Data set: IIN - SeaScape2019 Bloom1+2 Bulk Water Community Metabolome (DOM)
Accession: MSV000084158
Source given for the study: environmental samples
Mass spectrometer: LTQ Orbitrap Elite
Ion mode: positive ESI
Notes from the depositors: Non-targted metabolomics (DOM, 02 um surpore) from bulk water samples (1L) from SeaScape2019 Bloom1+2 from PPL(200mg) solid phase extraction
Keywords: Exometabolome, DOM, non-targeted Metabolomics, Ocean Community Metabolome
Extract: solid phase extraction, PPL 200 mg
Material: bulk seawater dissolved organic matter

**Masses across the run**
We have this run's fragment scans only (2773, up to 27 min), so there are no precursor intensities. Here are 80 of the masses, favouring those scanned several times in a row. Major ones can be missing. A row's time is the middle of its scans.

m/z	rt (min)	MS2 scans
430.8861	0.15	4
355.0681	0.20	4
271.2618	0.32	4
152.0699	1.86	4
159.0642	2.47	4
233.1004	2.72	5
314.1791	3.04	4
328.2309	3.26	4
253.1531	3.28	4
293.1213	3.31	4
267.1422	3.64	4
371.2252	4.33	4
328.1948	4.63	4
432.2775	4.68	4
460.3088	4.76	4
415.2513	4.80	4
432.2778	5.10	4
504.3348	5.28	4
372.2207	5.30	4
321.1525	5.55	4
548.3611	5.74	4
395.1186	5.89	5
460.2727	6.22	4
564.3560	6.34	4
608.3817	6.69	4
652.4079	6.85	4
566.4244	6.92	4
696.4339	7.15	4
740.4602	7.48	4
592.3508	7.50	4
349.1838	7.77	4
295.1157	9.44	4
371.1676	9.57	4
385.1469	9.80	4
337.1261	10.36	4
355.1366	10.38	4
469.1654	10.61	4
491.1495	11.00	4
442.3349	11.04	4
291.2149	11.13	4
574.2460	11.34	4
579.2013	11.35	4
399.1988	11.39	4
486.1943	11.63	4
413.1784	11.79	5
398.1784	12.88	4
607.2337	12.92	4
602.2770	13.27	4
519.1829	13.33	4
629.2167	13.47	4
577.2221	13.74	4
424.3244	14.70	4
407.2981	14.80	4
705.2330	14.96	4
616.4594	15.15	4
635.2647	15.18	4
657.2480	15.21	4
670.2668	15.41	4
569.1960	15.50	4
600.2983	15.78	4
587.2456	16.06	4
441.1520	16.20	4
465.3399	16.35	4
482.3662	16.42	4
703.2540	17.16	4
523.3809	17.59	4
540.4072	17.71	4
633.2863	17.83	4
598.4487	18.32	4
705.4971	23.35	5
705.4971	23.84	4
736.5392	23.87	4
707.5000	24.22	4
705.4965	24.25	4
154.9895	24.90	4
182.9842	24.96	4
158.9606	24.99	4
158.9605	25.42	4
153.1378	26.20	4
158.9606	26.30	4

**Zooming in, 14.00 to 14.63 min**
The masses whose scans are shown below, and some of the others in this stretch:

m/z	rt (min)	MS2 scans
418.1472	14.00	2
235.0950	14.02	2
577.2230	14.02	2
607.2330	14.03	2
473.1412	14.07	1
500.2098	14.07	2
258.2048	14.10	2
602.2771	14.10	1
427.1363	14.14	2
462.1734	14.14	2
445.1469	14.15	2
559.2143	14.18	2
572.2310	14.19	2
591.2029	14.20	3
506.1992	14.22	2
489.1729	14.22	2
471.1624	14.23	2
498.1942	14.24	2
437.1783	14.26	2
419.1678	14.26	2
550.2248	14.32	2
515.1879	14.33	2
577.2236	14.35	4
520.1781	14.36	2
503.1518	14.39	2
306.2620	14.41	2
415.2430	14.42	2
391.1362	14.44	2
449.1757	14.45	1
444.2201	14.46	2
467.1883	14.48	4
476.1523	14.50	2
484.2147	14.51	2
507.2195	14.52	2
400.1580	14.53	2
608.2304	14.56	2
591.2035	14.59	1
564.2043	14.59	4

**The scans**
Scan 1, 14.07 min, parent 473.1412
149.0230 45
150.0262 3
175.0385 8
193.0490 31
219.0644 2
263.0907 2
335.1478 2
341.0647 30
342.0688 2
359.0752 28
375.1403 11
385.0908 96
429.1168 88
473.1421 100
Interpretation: [M+H]+ of C24H24O10; a weak lead is O=C1OCCOCCOC(=O)c2cccc(c2)C(=O)OCCOCCOC(=O)c2cccc1c2 or something close to it. Class: Carboxylic acids and derivatives.
Assigned peaks:
149.0230: C8H5O3+
175.0385: C10H7O3+
193.0490: C10H9O4+
341.0647: C18H13O7+
359.0752: C18H15O8+
385.0908: C20H17O8+ (C4H8O2 lost)
429.1168: C22H21O9+ (C2H4O lost)
473.1421: C24H25O10+ precursor

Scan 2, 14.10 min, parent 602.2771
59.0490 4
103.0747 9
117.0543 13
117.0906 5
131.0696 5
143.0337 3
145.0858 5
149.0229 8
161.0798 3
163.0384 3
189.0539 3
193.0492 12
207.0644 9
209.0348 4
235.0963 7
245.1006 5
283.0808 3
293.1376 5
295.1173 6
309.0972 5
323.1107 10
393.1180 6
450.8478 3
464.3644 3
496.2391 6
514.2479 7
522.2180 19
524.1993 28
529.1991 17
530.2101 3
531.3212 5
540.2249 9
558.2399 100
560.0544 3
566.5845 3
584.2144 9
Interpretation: Composition C28H44NO13+; not identified further. This ion alone may not settle the call. Some main peaks are unassigned, so the spectrum may be mixed.

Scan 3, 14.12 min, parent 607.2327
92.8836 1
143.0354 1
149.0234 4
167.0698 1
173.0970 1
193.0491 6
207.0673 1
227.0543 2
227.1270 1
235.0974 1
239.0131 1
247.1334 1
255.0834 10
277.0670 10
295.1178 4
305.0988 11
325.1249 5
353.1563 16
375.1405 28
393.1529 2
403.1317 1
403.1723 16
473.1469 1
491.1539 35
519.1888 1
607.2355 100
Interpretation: C28H40NaO13+; most likely C28H40O13 as [M+Na]+. No structure assigned.
Assigned peaks:
149.0234: C8H5O3+
193.0491: C10H9O4+
227.0543: C10H11O6+
255.0834: C10H16NaO6+
277.0670: C12H14NaO6+
305.0988: C14H18NaO6+
325.1249: C14H22NaO7+
353.1563: C16H26NaO7+
375.1405: C18H24NaO7+
393.1529: C20H25O8+
607.2355: C28H40NaO13+ precursor

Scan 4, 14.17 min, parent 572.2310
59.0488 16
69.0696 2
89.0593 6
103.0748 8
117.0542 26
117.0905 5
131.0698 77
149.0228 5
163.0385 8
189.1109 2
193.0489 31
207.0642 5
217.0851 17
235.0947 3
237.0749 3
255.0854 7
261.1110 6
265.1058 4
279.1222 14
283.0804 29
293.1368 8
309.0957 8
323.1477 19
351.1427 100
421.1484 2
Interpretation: Tentative formulas, best first: C26H38NO13+ 0.87. Top candidate: [M+NH4]+ of C26H34O13. If C26H38NO13+: assigned ions: 351.1427 C18H23O7+, 323.1477 C17H23O6+, 309.0957 C15H17O7+, 293.1368 C16H21O5+, 283.0804 C13H15O7+, 279.1222 C15H19O5+, 265.1058 C14H17O5+, 261.1110 C15H17O4+, 255.0854 C12H15O6+, 217.0851 C13H13O3+, 207.0642 C11H11O4+, 193.0489 C10H9O4+, 163.0385 C9H7O3+, 149.0228 C8H5O3+, 131.0698 C6H11O3+, 117.0905 C6H13O2+, 117.0542 C5H9O3+, 103.0748 C5H11O2+, 89.0593 C4H9O2+, 59.0488 C3H7O+.

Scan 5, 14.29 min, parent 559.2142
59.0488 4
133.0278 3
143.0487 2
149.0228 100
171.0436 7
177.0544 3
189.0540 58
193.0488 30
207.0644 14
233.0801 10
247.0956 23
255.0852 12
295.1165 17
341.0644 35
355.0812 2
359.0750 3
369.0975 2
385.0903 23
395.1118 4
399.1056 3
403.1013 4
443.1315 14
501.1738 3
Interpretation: Tentative composition C29H35O11+.
Assigned peaks:
149.0228: C8H5O3+
171.0436: C11H7O2+
189.0540: C11H9O3+
193.0488: C10H9O4+
207.0644: C11H11O4+
233.0801: C13H13O4+
247.0956: C14H15O4+
255.0852: C12H15O6+
295.1165: C15H19O6+
341.0644: C18H13O7+
385.0903: C20H17O8+
403.1013: C20H19O9+
443.1315: C23H23O9+

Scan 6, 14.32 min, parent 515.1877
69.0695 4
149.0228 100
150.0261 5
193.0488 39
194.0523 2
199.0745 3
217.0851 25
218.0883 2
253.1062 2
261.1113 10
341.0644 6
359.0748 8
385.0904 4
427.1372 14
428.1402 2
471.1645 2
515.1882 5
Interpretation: Tentative composition C27H31O10+.
Assigned peaks:
149.0228: C8H5O3+
193.0488: C10H9O4+
217.0851: C13H13O3+
261.1113: C15H17O4+
341.0644: C18H13O7+
359.0748: C18H15O8+
385.0904: C20H17O8+
427.1372: C23H23O8+ (C4H8O2 lost)
515.1882: C27H31O10+ precursor

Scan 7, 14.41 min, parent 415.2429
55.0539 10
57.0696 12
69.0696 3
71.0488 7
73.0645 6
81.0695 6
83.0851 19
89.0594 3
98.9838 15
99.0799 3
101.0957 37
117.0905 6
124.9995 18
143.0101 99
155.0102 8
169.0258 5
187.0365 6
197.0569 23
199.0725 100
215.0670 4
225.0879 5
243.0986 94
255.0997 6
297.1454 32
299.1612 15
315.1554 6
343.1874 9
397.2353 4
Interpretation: C18H40O8P+; most likely C18H39O8P as [M+H]+. No structure assigned.
Assigned peaks:
55.0539: C4H7+
57.0696: C4H9+
71.0488: C4H7O+
73.0645: C4H9O+
81.0695: C6H9+
83.0851: C6H11+
98.9838: H4O4P+
101.0957: C6H13O+
117.0905: C6H13O2+
124.9995: C2H6O4P+
143.0101: C2H8O5P+
155.0102: C3H8O5P+
169.0258: C4H10O5P+
187.0365: C4H12O6P+
197.0569: C6H14O5P+
199.0725: C6H16O5P+
215.0670: C6H16O6P+
225.0879: C8H18O5P+
243.0986: C8H20O6P+
297.1454: C12H26O6P+
299.1612: C12H28O6P+
315.1554: C12H28O7P+
343.1874: C14H32O7P+ (C4H8O lost)

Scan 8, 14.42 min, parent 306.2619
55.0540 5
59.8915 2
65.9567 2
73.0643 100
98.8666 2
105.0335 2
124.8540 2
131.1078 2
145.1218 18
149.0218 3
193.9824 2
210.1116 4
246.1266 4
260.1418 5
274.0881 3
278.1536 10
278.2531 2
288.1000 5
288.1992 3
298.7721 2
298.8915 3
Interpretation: Small ions: 145.1218 C8H17O2+, 73.0643 C4H9O+. Tentative formulas, best first: C16H36NO4+ 0.25.

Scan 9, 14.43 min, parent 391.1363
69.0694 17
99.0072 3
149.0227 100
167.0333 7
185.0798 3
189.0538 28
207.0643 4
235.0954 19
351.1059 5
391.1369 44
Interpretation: Composition C20H23O8+; not identified further.
Assigned peaks:
69.0694: C5H9+
149.0227: C8H5O3+
167.0333: C8H7O4+
189.0538: C11H9O3+
207.0643: C11H11O4+
235.0954: C13H15O4+
351.1059: C17H19O8+ (C3H4 lost)
391.1369: C20H23O8+ precursor

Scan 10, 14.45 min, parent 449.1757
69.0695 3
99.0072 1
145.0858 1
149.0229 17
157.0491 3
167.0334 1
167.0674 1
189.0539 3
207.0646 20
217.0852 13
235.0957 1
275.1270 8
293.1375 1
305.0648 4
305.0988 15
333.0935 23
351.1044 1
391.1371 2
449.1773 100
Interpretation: C21H30NaO9+; most likely C21H30O9 as [M+Na]+. No structure assigned. This ion alone may not settle the call.
Assigned peaks:
69.0695: C5H9+
99.0072: C4H3O3+
149.0229: C8H5O3+
157.0491: C7H9O4+
167.0674: C7H12NaO3+
189.0539: C11H9O3+
207.0646: C11H11O4+
217.0852: C13H13O3+
235.0957: C13H15O4+
275.1270: C16H19O4+
305.0988: C14H18NaO6+
333.0935: C15H18NaO7+
449.1773: C21H30NaO9+ precursor

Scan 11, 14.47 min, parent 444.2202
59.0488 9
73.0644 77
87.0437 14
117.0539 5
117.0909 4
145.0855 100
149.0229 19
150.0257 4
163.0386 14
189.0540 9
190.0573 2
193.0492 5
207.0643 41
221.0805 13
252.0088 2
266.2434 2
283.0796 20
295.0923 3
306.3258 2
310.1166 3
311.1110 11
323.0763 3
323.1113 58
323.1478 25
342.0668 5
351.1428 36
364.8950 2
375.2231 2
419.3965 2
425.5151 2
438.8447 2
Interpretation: Appears at about the same time as scan 10, and the two masses fit one molecule, C21H30O9, as [M+Na]+ there and [M+NH4]+ here. That would make the ion C21H34NO9+.
Assigned peaks:
59.0488: C3H7O+
73.0644: C4H9O+
87.0437: C4H7O2+
117.0539: C5H9O3+
145.0855: C7H13O3+
149.0229: C8H5O3+
163.0386: C9H7O3+
189.0540: C11H9O3+
193.0492: C10H9O4+
207.0643: C11H11O4+
221.0805: C12H13O4+
283.0796: C13H15O7+
311.1110: C15H19O7+
323.1478: C17H23O6+
351.1428: C18H23O7+

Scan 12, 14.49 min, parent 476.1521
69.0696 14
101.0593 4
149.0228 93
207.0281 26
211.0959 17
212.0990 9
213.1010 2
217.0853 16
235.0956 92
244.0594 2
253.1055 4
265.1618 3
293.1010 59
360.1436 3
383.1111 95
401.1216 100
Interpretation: Tentative composition C23H26NO10+.
Assigned peaks:
69.0696: C5H9+
149.0228: C8H5O3+
207.0281: C10H7O5+
211.0959: C11H15O4+
217.0853: C13H13O3+
235.0956: C13H15O4+
253.1055: C13H17O5+
293.1010: C15H17O6+
383.1111: C21H19O7+ (C2H7NO3 lost)
401.1216: C21H21O8+ (C2H5NO2 lost)

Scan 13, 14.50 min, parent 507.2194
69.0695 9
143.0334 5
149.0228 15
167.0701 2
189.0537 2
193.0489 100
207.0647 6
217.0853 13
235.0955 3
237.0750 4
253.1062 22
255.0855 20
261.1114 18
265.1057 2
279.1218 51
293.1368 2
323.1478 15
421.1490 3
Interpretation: Tentative composition C26H35O10+.
Assigned peaks:
69.0695: C5H9+
143.0334: C6H7O4+
149.0228: C8H5O3+
193.0489: C10H9O4+
207.0647: C11H11O4+
217.0853: C13H13O3+
237.0750: C12H13O5+
253.1062: C13H17O5+
255.0855: C12H15O6+
261.1114: C15H17O4+
279.1218: C15H19O5+
323.1478: C17H23O6+

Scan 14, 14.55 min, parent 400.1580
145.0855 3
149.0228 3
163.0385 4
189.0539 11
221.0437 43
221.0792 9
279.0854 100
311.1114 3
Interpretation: C18H26NO9+; most likely C18H22O9 as [M+NH4]+. No structure assigned.
Assigned peaks:
189.0539: C11H9O3+
221.0437: C11H9O5+
221.0792: C12H13O4+
279.0854: C14H15O6+

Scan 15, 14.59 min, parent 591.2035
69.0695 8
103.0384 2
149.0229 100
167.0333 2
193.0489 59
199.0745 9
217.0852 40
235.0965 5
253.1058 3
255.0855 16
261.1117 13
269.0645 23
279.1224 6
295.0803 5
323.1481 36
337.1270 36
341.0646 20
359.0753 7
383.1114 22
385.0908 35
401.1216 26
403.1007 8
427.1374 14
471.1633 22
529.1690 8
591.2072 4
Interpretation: Composition C29H35O13+; not identified further.
Assigned peaks:
69.0695: C5H9+
149.0229: C8H5O3+
193.0489: C10H9O4+
199.0745: C13H11O2+
217.0852: C13H13O3+
235.0965: C13H15O4+
255.0855: C12H15O6+
261.1117: C15H17O4+
269.0645: C12H13O7+
279.1224: C15H19O5+
295.0803: C14H15O7+
323.1481: C17H23O6+
337.1270: C17H21O7+
341.0646: C18H13O7+
359.0753: C18H15O8+
383.1114: C21H19O7+
385.0908: C20H17O8+
401.1216: C21H21O8+
403.1007: C20H19O9+
427.1374: C23H23O8+
471.1633: C25H27O9+
529.1690: C27H29O11+ (C2H6O2 lost)
591.2072: C29H35O13+ precursor

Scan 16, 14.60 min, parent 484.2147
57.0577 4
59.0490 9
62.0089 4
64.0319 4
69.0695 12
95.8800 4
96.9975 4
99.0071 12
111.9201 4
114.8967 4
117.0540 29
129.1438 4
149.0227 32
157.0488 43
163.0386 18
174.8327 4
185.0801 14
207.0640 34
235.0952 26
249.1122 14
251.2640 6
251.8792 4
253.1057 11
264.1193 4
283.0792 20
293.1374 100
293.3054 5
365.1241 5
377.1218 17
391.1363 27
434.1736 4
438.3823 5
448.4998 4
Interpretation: C23H34NO10+; most likely C23H30O10 as [M+NH4]+. No structure assigned.
Assigned peaks:
59.0490: C3H7O+
69.0695: C5H9+
99.0071: C4H3O3+
117.0540: C5H9O3+
149.0227: C8H5O3+
157.0488: C7H9O4+
163.0386: C9H7O3+
185.0801: C9H13O4+
207.0640: C11H11O4+
235.0952: C13H15O4+
249.1122: C14H17O4+
253.1057: C13H17O5+
293.1374: C16H21O5+
391.1363: C20H23O8+

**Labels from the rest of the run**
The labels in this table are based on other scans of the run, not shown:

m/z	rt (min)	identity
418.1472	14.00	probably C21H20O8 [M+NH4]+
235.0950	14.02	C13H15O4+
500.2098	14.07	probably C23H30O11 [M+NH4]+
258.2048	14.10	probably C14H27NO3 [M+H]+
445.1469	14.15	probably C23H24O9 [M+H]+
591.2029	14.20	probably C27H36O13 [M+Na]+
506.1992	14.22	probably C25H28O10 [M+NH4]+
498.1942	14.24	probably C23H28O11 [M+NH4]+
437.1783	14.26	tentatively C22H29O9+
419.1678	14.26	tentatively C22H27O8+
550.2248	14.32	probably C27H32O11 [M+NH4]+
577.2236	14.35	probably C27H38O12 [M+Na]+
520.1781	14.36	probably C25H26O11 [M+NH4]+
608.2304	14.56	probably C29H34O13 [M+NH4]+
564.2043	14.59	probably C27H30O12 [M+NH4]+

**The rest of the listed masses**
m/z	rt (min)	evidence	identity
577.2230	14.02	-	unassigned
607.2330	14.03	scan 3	probably C28H40O13 [M+Na]+
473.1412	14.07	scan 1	tentatively O=C1OCCOCCOC(=O)c2cccc(c2)C(=O)OCCOCCOC(=O)c2cccc1c2 or an isomer, C24H24O10 [M+H]+, usually a lab contaminant
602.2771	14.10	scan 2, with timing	probably [M+NH4]+ of the molecule that gives 607.2330 (C28H40O13)
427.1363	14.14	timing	probably [M+H-H2O]+ of the molecule that gives 445.1469 (C23H24O9)
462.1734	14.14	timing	probably [M+NH4]+ of the molecule that gives 445.1469 (C23H24O9)
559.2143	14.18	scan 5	tentatively C29H35O11+
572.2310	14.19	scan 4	unassigned
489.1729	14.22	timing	probably [M+H]+ of the molecule that gives 506.1992 (C25H28O10)
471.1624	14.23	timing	probably [M+H-H2O]+ of the molecule that gives 506.1992 (C25H28O10)
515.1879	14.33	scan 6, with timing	probably [M+H-H2O]+ of the molecule that gives 550.2248 (C27H32O11)
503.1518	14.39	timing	probably [M+H]+ of the molecule that gives 520.1781 (C25H26O11)
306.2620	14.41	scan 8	unassigned
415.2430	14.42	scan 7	probably C18H39O8P [M+H]+
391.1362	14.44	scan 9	C20H23O8+
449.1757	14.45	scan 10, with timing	probably [M+Na]+ of the molecule that gives 444.2201 (C21H30O9)
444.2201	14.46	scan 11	probably C21H30O9 [M+NH4]+
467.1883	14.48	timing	probably [M+H]+ of the molecule that gives 484.2147 (C23H30O10)
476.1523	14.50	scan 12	tentatively C23H26NO10+
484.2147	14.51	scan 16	probably C23H30O10 [M+NH4]+
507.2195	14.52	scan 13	tentatively C26H35O10+
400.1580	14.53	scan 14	probably C18H22O9 [M+NH4]+
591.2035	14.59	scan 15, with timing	probably [M+H]+ of the molecule that gives 608.2304 (C29H34O13)

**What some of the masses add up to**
- At 14.03 min, 2 masses probably come from one molecule, C28H40O13: 607.2330 [M+Na]+ and 602.2771 [M+NH4]+.
- At 14.15 min, 3 masses probably come from one molecule, C23H24O9: 445.1469 [M+H]+, 462.1734 [M+NH4]+ and 427.1363 [M+H-H2O]+.
- At 14.22 min, 3 masses probably come from one molecule, C25H28O10: 506.1992 [M+NH4]+, 489.1729 [M+H]+ and 471.1624 [M+H-H2O]+.
- At 14.32 min, 2 masses probably come from one molecule, C27H32O11: 550.2248 [M+NH4]+ and 515.1879 [M+H-H2O]+.
- At 14.36 min, 2 masses probably come from one molecule, C25H26O11: 520.1781 [M+NH4]+ and 503.1518 [M+H]+.
- At 14.46 min, 2 masses probably come from one molecule, C21H30O9: 444.2201 [M+NH4]+ and 449.1757 [M+Na]+.
- At 14.51 min, 2 masses probably come from one molecule, C23H30O10: 484.2147 [M+NH4]+ and 467.1883 [M+H]+.
- At 14.56 min, 2 masses probably come from one molecule, C29H34O13: 608.2304 [M+NH4]+ and 591.2035 [M+H]+.